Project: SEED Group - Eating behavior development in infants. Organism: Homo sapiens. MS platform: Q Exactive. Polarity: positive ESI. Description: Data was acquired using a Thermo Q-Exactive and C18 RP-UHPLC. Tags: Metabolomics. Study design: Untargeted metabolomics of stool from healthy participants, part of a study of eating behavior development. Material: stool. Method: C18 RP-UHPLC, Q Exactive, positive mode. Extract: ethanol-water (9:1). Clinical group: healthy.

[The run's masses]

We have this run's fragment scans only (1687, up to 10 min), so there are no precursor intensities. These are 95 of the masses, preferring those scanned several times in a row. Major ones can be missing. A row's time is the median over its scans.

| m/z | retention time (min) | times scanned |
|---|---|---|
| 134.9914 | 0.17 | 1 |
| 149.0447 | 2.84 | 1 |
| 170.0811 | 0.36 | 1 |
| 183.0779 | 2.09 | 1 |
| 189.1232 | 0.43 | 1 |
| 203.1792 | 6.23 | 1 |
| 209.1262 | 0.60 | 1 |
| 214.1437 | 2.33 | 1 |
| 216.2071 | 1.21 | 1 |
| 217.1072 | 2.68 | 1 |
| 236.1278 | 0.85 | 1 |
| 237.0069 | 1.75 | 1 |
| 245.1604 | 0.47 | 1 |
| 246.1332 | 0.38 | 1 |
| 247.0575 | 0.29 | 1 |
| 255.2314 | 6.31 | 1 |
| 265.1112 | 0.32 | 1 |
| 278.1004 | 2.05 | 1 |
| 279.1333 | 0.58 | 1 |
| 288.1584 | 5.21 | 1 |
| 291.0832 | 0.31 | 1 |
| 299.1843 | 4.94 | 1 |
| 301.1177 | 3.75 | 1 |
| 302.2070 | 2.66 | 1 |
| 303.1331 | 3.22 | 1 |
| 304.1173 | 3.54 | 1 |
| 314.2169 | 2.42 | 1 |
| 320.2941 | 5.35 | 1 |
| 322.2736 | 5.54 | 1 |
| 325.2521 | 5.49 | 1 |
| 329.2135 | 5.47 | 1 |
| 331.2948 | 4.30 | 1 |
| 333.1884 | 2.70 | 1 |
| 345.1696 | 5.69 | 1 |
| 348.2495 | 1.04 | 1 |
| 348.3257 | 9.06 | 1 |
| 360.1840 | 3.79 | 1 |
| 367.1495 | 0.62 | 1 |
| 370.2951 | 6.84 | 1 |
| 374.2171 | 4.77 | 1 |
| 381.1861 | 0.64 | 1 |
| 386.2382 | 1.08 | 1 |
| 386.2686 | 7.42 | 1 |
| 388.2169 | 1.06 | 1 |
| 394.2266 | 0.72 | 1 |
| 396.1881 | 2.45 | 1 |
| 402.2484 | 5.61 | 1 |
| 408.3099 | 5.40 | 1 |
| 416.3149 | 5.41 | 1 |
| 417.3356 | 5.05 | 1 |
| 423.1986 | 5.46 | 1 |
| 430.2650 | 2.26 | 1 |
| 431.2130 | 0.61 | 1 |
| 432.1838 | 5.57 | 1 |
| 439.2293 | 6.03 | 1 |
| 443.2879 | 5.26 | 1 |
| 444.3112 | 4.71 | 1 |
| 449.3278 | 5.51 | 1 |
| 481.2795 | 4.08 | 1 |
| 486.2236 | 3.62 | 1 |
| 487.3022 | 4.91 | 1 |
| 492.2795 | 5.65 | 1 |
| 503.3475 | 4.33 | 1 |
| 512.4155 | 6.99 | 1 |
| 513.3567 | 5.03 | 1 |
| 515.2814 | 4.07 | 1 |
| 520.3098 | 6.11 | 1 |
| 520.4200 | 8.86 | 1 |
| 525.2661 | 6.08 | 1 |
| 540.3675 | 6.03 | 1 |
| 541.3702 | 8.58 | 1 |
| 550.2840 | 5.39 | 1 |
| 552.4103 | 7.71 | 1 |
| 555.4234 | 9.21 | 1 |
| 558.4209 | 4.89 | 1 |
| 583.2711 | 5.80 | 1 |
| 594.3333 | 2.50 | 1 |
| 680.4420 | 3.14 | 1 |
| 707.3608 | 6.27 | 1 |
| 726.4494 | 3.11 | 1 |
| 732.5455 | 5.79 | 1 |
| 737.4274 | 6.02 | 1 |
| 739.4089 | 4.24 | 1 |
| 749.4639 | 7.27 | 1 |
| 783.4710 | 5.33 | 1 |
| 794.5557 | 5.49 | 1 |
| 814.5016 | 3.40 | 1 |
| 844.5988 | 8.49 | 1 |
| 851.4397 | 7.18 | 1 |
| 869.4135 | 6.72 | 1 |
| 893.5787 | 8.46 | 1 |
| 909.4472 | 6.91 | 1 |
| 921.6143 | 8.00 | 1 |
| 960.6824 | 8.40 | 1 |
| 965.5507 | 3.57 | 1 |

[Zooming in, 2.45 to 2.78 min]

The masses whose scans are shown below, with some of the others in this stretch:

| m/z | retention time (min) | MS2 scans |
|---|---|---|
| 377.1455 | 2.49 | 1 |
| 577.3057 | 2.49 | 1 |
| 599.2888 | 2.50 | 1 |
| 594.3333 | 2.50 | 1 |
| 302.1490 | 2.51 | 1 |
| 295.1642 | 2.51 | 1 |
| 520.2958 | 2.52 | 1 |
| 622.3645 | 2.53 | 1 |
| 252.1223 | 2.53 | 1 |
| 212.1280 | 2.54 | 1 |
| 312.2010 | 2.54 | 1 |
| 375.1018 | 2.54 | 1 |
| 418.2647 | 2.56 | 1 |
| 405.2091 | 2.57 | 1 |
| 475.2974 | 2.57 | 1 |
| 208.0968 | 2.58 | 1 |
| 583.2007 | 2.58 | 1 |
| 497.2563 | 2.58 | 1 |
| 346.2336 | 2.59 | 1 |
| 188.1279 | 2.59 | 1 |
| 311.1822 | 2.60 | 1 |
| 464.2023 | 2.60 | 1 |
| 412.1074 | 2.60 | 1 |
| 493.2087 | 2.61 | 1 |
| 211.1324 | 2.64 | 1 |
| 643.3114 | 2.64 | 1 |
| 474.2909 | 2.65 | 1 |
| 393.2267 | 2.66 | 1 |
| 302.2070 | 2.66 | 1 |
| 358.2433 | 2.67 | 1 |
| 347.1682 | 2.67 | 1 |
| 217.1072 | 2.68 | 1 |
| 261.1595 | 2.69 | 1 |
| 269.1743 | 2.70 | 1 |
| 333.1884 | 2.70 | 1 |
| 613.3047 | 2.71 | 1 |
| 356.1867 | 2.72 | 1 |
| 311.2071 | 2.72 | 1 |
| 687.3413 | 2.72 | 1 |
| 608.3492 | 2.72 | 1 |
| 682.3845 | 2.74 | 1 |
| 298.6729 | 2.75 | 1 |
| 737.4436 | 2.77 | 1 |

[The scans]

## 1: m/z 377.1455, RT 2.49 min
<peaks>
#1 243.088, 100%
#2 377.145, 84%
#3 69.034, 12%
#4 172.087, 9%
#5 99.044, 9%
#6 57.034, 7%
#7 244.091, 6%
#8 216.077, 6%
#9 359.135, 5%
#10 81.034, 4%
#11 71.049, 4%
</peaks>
Putatively Riboflavin (C17H20N4O6, [M+H]+): n1c(O)c2nc3cc(C)c(C)cc3n(CC(O)C(O)C(O)CO)c-2nc1=O. Compound class: Organoheterocyclic compounds / Pteridines and derivatives.
Assigned peaks:
- 57.034 C3H5O+
- 69.034 C4H5O+
- 71.049 C4H7O+
- 81.034 C5H5O+
- 99.044 C5H7O2+
- 172.087 C10H10N3+
- 216.077 C11H10N3O2+
- 359.135 C17H19N4O5+ loss of H2O
- 377.145 C17H21N4O6+ precursor

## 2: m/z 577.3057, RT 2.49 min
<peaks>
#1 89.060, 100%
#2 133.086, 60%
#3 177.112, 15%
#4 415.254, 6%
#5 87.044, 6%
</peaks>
C24H49O15+; most likely C24H48O15 as [M+H]+. No structure assigned. (p = 0.90). Likely class: Organooxygen compounds.
Possible structures for C24H48O15 [M+H]+ (probability):
- OCCOCCOCCOCCOCCOCCOCCOCCOCCOC1OC(CO)C(O)C(O)C1O (in silico) (0.22)
- other (0.78)
Assigned peaks:
- 87.044 C4H7O2+
- 89.060 C4H9O2+
- 133.086 C6H13O3+
- 177.112 C8H17O4+
- 415.254 C18H39O10+

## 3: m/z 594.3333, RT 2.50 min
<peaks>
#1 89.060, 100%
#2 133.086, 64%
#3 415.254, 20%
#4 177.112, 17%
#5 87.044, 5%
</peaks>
Elutes with scan 2, and the two masses fit one molecule, C24H48O15, as [M+H]+ there and [M+NH4]+ here. That would make the ion C24H52NO15+.
Possible structures for C24H48O15 [M+NH4]+ (probability):
- OCCOCCOCCOCCOCCOCCOCCOCCOCCOC1OC(CO)C(O)C(O)C1O (in silico) (0.21)
- other (0.79)
Assigned peaks:
- 87.044 C4H7O2+
- 89.060 C4H9O2+
- 133.086 C6H13O3+
- 177.112 C8H17O4+
- 415.254 C18H39O10+

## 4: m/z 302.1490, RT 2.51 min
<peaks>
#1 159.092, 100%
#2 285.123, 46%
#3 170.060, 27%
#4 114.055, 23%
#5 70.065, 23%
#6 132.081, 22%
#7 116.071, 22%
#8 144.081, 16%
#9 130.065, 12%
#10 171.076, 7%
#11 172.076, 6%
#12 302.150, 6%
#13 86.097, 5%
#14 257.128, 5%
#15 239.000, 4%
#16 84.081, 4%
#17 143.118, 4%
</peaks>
C16H19N3O3, [M+H]+: trp-pro or an isomer (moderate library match). NC(Cc1c[nH]c2ccccc12)C(=O)N1CCCC1C(=O)O. (Organic acids and derivatives > Carboxylic acids and derivatives).
Assigned peaks:
- 132.081 C9H10N+
- 144.081 C10H10N+
- 159.092 C10H11N2+
- 170.060 C11H8NO+
- 257.128 C15H17N2O2+ loss of CH3NO
- 285.123 C16H17N2O3+ loss of NH3
- 302.150 C16H20N3O3+ precursor

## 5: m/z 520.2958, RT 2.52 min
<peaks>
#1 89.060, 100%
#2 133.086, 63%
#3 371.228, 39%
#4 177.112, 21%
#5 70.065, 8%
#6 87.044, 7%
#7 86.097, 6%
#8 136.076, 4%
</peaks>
C21H46NO13+; most likely C21H42O13 as [M+NH4]+. No structure assigned. (p = 0.92).
Possible structures for C21H42O13 [M+NH4]+ (probability):
- OCCOCCOCCOCCOCCOCCOCCOCCOC1OCC(O)C(O)C1O (in silico) (0.10)
- OCCOCCOCCOCCOCCOCCOCCOCCOC1OC(CO)C(O)C1O (in silico) (0.05)
- other (0.85)
Assigned peaks:
- 87.044 C4H7O2+
- 89.060 C4H9O2+
- 133.086 C6H13O3+
- 177.112 C8H17O4+
- 371.228 C16H35O9+

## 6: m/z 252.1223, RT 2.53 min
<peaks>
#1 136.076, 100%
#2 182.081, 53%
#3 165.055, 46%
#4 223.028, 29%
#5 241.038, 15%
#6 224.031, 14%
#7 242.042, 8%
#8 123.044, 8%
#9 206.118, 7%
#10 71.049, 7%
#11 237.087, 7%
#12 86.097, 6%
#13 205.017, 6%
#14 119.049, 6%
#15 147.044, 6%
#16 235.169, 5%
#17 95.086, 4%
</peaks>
Tentative: Tyr-C4:0 (C13H17NO4, [M+H]+), c1cc(CC(NC(=O)CCC)C(=O)O)ccc1O, or a close isomer.
Assigned peaks:
- 71.049 C4H7O+
- 119.049 C8H7O+
- 123.044 C7H7O2+
- 136.076 C8H10NO+
- 147.044 C9H7O2+
- 165.055 C9H9O3+ loss of C4H9NO
- 182.081 C9H12NO3+ loss of C4H6O
- 206.118 C12H16NO2+ loss of CH2O2

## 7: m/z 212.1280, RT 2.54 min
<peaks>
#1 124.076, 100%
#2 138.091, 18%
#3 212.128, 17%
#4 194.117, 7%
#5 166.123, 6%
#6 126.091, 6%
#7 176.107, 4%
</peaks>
Composition C11H18NO3+; not identified further. (p = 1.00).
Assigned peaks:
- 124.076 C7H10NO+ loss of C4H8O2
- 126.091 C7H12NO+ loss of C4H6O2
- 138.091 C8H12NO+ loss of C3H6O2
- 166.123 C10H16NO+ loss of CH2O2
- 176.107 C11H14NO+ loss of 2 H2O
- 194.117 C11H16NO2+ loss of H2O
- 212.128 C11H18NO3+ precursor

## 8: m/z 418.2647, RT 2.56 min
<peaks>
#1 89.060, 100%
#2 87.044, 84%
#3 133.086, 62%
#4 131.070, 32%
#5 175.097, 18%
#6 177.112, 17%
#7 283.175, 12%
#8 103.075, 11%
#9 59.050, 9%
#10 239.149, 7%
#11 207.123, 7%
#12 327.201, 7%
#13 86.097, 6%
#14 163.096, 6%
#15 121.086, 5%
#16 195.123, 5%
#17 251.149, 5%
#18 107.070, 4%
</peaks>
C17H40NO10+; most likely C17H36O10 as [M+NH4]+. No structure assigned. (p = 0.92).
Assigned peaks:
- 59.050 C3H7O+
- 87.044 C4H7O2+
- 89.060 C4H9O2+
- 103.075 C5H11O2+
- 107.070 C4H11O3+
- 121.086 C5H13O3+
- 131.070 C6H11O3+
- 133.086 C6H13O3+
- 163.096 C7H15O4+
- 175.097 C8H15O4+
- 177.112 C8H17O4+
- 195.123 C8H19O5+
- 207.123 C9H19O5+
- 239.149 C10H23O6+
- 283.175 C12H27O7+
- 327.201 C14H31O8+ loss of C3H9NO2

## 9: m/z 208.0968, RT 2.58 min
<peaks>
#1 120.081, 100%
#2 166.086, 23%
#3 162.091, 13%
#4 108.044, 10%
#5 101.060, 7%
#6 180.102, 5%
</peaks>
C11H14NO3+; most likely C11H13NO3 as [M+H]+. No structure assigned. (p = 0.80). Likely class: Carboxylic acids and derivatives.
Possible structures for C11H13NO3 [M+H]+ (probability):
- N-acetylphenylalanine, CC(=O)NC(Cc1ccccc1)C(=O)O (0.36)
- other (0.64)
Assigned peaks:
- 101.060 C5H9O2+
- 108.044 C6H6NO+
- 120.081 C8H10N+ loss of C3H4O3
- 162.091 C10H12NO+ loss of CH2O2
- 166.086 C9H12NO2+ loss of C2H2O
- 180.102 C10H14NO2+ loss of CO

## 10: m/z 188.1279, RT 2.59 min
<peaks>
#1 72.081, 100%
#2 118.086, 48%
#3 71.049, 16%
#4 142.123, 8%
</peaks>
C9H18NO3+; most likely C9H17NO3 as [M+H]+. No structure assigned. (p = 0.98). Likely class: Carboxylic acids and derivatives.
Possible structures for C9H17NO3 [M+H]+ (probability):
- 2-(butanoylamino)pentanoic acid, CCCC(=O)NC(CCC)C(=O)O (0.06)
- 3-methyl-2-(2-methylpropanoylamino)butanoic acid, CC(C)C(=O)NC(C(=O)O)C(C)C (0.06)
- Val-C4:0, CCCC(=O)NC(C(=O)O)C(C)C (in silico) (0.04)
- other (0.84)
Assigned peaks:
- 71.049 C4H7O+
- 72.081 C4H10N+
- 118.086 C5H12NO2+ loss of C4H6O
- 142.123 C8H16NO+ loss of CH2O2

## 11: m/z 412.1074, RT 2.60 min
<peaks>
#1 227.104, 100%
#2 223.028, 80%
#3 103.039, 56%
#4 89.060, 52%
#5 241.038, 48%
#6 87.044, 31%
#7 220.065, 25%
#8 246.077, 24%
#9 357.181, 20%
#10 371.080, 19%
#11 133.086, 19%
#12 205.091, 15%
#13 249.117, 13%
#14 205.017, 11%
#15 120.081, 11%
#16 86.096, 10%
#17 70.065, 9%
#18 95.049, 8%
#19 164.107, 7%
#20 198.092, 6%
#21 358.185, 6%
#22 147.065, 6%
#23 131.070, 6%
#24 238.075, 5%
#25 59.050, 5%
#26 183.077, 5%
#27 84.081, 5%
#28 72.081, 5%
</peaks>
By mass alone: 133.086 C6H13O3+, 131.070 C6H11O3+, 120.081 C8H10N+, 103.039 C4H7O3+, 95.049 C6H7O+, 89.060 C4H9O2+, 87.044 C4H7O2+, 86.096 C5H12N+, 84.081 C5H10N+, 72.081 C4H10N+, 70.065 C4H8N+, 59.050 C3H7O+. Often a marker: 133.086 (polyethylene glycol unit), 89.060 (polyethylene glycol unit); isomers are possible.

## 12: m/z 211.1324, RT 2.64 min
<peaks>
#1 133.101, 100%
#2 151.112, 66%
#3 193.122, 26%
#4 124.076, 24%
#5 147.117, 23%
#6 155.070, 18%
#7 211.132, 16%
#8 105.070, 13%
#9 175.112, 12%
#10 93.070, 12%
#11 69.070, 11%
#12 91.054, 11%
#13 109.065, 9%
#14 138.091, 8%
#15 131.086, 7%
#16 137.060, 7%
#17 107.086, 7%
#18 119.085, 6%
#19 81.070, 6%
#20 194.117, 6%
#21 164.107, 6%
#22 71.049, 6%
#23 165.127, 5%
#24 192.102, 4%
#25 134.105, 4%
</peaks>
Putatively Jasmonic acid (C12H18O3, [M+H]+): CCC=CCC1C(=O)CCC1CC(=O)O No standard was run, so an isomer is possible.
Assigned peaks:
- 69.070 C5H9+
- 71.049 C4H7O+
- 81.070 C6H9+
- 91.054 C7H7+
- 93.070 C7H9+
- 105.070 C8H9+
- 107.086 C8H11+
- 109.065 C7H9O+
- 119.085 C9H11+ loss of C3H8O3
- 131.086 C10H11+
- 133.101 C10H13+ loss of C2H6O3
- 137.060 C8H9O2+ loss of C4H10O
- 147.117 C11H15+ loss of CH2O2 + H2O
- 151.112 C10H15O+ loss of C2H4O2
- 155.070 C8H11O3+ loss of C4H8
- 165.127 C11H17O+ loss of CH2O2
- 175.112 C12H15O+ loss of 2 H2O
- 193.122 C12H17O2+ loss of H2O
- 211.132 C12H19O3+ precursor

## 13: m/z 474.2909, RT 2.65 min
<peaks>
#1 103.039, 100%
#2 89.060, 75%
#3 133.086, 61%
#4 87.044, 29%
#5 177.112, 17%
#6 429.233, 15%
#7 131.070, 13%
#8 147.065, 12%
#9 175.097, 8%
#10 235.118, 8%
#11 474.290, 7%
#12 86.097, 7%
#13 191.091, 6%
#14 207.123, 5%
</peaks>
C20H44NO11+; most likely C20H40O11 as [M+NH4]+. No structure assigned. (p = 0.98).
Possible structures for C20H40O11 [M+NH4]+ (probability):
- CCOC(=O)COCCOCCOCCOCCOCCOCCOCCOCCO (in silico) (0.19)
- other (0.81)
Assigned peaks:
- 87.044 C4H7O2+
- 89.060 C4H9O2+
- 103.039 C4H7O3+
- 131.070 C6H11O3+
- 133.086 C6H13O3+
- 147.065 C6H11O4+
- 175.097 C8H15O4+
- 177.112 C8H17O4+
- 191.091 C8H15O5+
- 207.123 C9H19O5+
- 235.118 C10H19O6+
- 429.233 C18H37O11+ loss of C2H7N
- 474.290 C20H44NO11+ precursor

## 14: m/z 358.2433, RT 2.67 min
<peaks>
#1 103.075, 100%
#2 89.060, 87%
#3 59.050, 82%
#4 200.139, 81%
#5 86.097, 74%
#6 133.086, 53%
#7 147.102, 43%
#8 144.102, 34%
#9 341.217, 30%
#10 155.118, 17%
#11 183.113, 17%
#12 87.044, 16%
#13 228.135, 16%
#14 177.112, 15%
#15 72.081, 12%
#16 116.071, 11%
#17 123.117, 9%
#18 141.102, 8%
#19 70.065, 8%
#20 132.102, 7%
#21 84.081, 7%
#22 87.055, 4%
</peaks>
Composition C15H36NO8+; not identified further. (p = 1.00). Likely class: Organooxygen compounds.
Assigned peaks:
- 59.050 C3H7O+
- 87.044 C4H7O2+
- 89.060 C4H9O2+
- 103.075 C5H11O2+
- 123.117 C9H15+
- 133.086 C6H13O3+
- 147.102 C7H15O3+
- 177.112 C8H17O4+
- 341.217 C15H33O8+ loss of NH3

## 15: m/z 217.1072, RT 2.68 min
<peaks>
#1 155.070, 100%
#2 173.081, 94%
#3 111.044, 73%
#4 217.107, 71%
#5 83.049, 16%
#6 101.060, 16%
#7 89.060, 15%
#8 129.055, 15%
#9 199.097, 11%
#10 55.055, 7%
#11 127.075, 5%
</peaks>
Composition C10H17O5+; not identified further. (p = 0.99).
Assigned peaks:
- 55.055 C4H7+
- 83.049 C5H7O+
- 89.060 C4H9O2+
- 101.060 C5H9O2+
- 111.044 C6H7O2+
- 127.075 C7H11O2+ loss of C3H6O3
- 129.055 C6H9O3+ loss of C4H8O2
- 155.070 C8H11O3+ loss of C2H6O2
- 173.081 C8H13O4+ loss of C2H4O
- 199.097 C10H15O4+ loss of H2O
- 217.107 C10H17O5+ precursor

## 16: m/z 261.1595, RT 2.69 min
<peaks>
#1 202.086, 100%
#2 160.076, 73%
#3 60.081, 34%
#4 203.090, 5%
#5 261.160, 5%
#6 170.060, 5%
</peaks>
Composition C15H21N2O2+; not identified further. (p = 1.00). Likely class: Carboxylic acids and derivatives.
Assigned peaks:
- 60.081 C3H10N+
- 160.076 C10H10NO+
- 202.086 C12H12NO2+ loss of C3H9N
- 261.160 C15H21N2O2+ precursor

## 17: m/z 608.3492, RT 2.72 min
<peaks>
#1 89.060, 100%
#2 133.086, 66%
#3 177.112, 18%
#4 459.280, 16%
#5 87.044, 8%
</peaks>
C25H54NO15+; most likely C25H50O15 as [M+NH4]+. No structure assigned. (p = 0.93). Likely class: Organooxygen compounds.
Possible structures for C25H50O15 [M+NH4]+ (probability):
- OCCOCCOCCOCCOCCOCCOCCOCCOCCOCCOC1OCC(O)C(O)C1O (in silico) (0.13)
- OCCOCCOCCOCCOCCOCCOCCOCCOCCOCCOC1OC(CO)C(O)C1O (in silico) (0.06)
- O=C(O)OCCOCCOCCOCCOCCOCCOCCOCCOCCOCCOCCOCCO (0.04)
- other (0.77)
Assigned peaks:
- 87.044 C4H7O2+
- 89.060 C4H9O2+
- 133.086 C6H13O3+
- 177.112 C8H17O4+
- 459.280 C20H43O11+

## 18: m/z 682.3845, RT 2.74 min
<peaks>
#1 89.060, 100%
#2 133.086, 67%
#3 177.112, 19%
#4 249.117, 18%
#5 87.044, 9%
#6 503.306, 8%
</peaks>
C28H60NO17+; most likely C28H56O17 as [M+NH4]+. No structure assigned. (p = 0.94).
Possible structures for C28H56O17 [M+NH4]+ (probability):
- OCCOCCOCCOCCOCCOCCOCCOCCOCCOCCOCCOC1OC(CO)C(O)C(O)C1O (in silico) (0.16)
- other (0.84)
Assigned peaks:
- 87.044 C4H7O2+
- 89.060 C4H9O2+
- 133.086 C6H13O3+
- 177.112 C8H17O4+
- 503.306 C22H47O12+

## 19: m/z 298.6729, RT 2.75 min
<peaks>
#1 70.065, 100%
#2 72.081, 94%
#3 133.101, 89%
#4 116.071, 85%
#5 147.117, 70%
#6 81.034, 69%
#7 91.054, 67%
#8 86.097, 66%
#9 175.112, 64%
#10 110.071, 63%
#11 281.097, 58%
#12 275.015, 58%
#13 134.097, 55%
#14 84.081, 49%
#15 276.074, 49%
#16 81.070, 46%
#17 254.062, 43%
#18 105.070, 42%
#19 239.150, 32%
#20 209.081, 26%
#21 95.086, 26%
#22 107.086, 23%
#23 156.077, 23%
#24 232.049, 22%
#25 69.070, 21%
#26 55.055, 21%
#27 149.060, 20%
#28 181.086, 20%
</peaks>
By mass alone: 95.086 C7H11+, 91.054 C7H7+, 86.097 C5H12N+, 84.081 C5H10N+, 81.070 C6H9+, 81.034 C5H5O+, 72.081 C4H10N+, 70.065 C4H8N+, 69.070 C5H9+, 55.055 C4H7+. Often a marker: 91.054 (benzyl or tropylium), 86.097 (leucine or isoleucine immonium), 84.081 (lysine or pipecolate immonium); isomers are possible.

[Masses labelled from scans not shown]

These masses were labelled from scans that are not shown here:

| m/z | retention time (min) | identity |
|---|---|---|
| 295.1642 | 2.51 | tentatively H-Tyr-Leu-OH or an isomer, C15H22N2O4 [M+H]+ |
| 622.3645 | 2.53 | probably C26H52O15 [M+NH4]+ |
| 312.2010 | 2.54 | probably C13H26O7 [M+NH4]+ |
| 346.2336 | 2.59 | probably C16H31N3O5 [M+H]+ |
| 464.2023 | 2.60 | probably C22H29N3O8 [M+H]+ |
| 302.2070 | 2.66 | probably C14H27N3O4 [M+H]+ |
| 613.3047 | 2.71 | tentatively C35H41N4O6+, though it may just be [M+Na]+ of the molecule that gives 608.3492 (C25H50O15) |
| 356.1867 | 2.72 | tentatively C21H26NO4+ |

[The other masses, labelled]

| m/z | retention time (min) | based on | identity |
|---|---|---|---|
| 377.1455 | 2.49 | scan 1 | putatively Riboflavin, C17H20N4O6 [M+H]+ |
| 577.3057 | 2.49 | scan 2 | probably C24H48O15 [M+H]+ |
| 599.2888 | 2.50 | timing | probably [M+Na]+ of the molecule that gives 577.3057 (C24H48O15) |
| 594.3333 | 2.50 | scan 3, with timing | probably [M+NH4]+ of the molecule that gives 577.3057 (C24H48O15) |
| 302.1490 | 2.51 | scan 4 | tentatively trp-pro or an isomer, C16H19N3O3 [M+H]+ |
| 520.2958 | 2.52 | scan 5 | probably C21H42O13 [M+NH4]+ |
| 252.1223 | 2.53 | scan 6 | tentatively Tyr-C4:0 or an isomer, C13H17NO4 [M+H]+ |
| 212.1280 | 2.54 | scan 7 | C11H18NO3+ |
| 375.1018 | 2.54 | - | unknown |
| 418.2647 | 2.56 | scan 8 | probably C17H36O10 [M+NH4]+, in a PEG-type series, so probably a contaminant |
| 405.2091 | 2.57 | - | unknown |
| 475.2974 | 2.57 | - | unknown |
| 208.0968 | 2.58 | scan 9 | probably C11H13NO3 [M+H]+ |
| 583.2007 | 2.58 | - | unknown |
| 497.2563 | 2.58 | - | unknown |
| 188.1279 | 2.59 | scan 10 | probably C9H17NO3 [M+H]+ |
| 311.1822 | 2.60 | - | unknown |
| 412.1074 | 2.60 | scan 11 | unknown |
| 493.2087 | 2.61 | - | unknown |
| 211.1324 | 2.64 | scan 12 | putatively Jasmonic acid, C12H18O3 [M+H]+ |
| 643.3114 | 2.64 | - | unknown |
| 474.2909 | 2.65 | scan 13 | probably C20H40O11 [M+NH4]+ |
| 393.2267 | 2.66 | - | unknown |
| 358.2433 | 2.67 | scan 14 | C15H36NO8+ |
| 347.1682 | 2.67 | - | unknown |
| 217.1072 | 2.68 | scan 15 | C10H17O5+ |
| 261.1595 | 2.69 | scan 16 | C15H21N2O2+ |
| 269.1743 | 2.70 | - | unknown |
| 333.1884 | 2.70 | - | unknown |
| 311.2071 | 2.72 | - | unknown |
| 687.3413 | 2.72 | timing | probably [M+Na]+ of the molecule that gives 682.3845 (C28H56O17) |
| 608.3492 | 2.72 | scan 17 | probably C25H50O15 [M+NH4]+ |
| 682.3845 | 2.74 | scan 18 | probably C28H56O17 [M+NH4]+ |
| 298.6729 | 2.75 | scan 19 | unknown |
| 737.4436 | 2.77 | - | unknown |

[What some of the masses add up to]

- At 2.49 min, 3 masses probably come from one molecule, C24H48O15: 577.3057 [M+H]+, 599.2888 [M+Na]+ and 594.3333 [M+NH4]+.
- At 2.74 min, 2 masses probably come from one molecule, C28H56O17: 682.3845 [M+NH4]+ and 687.3413 [M+Na]+.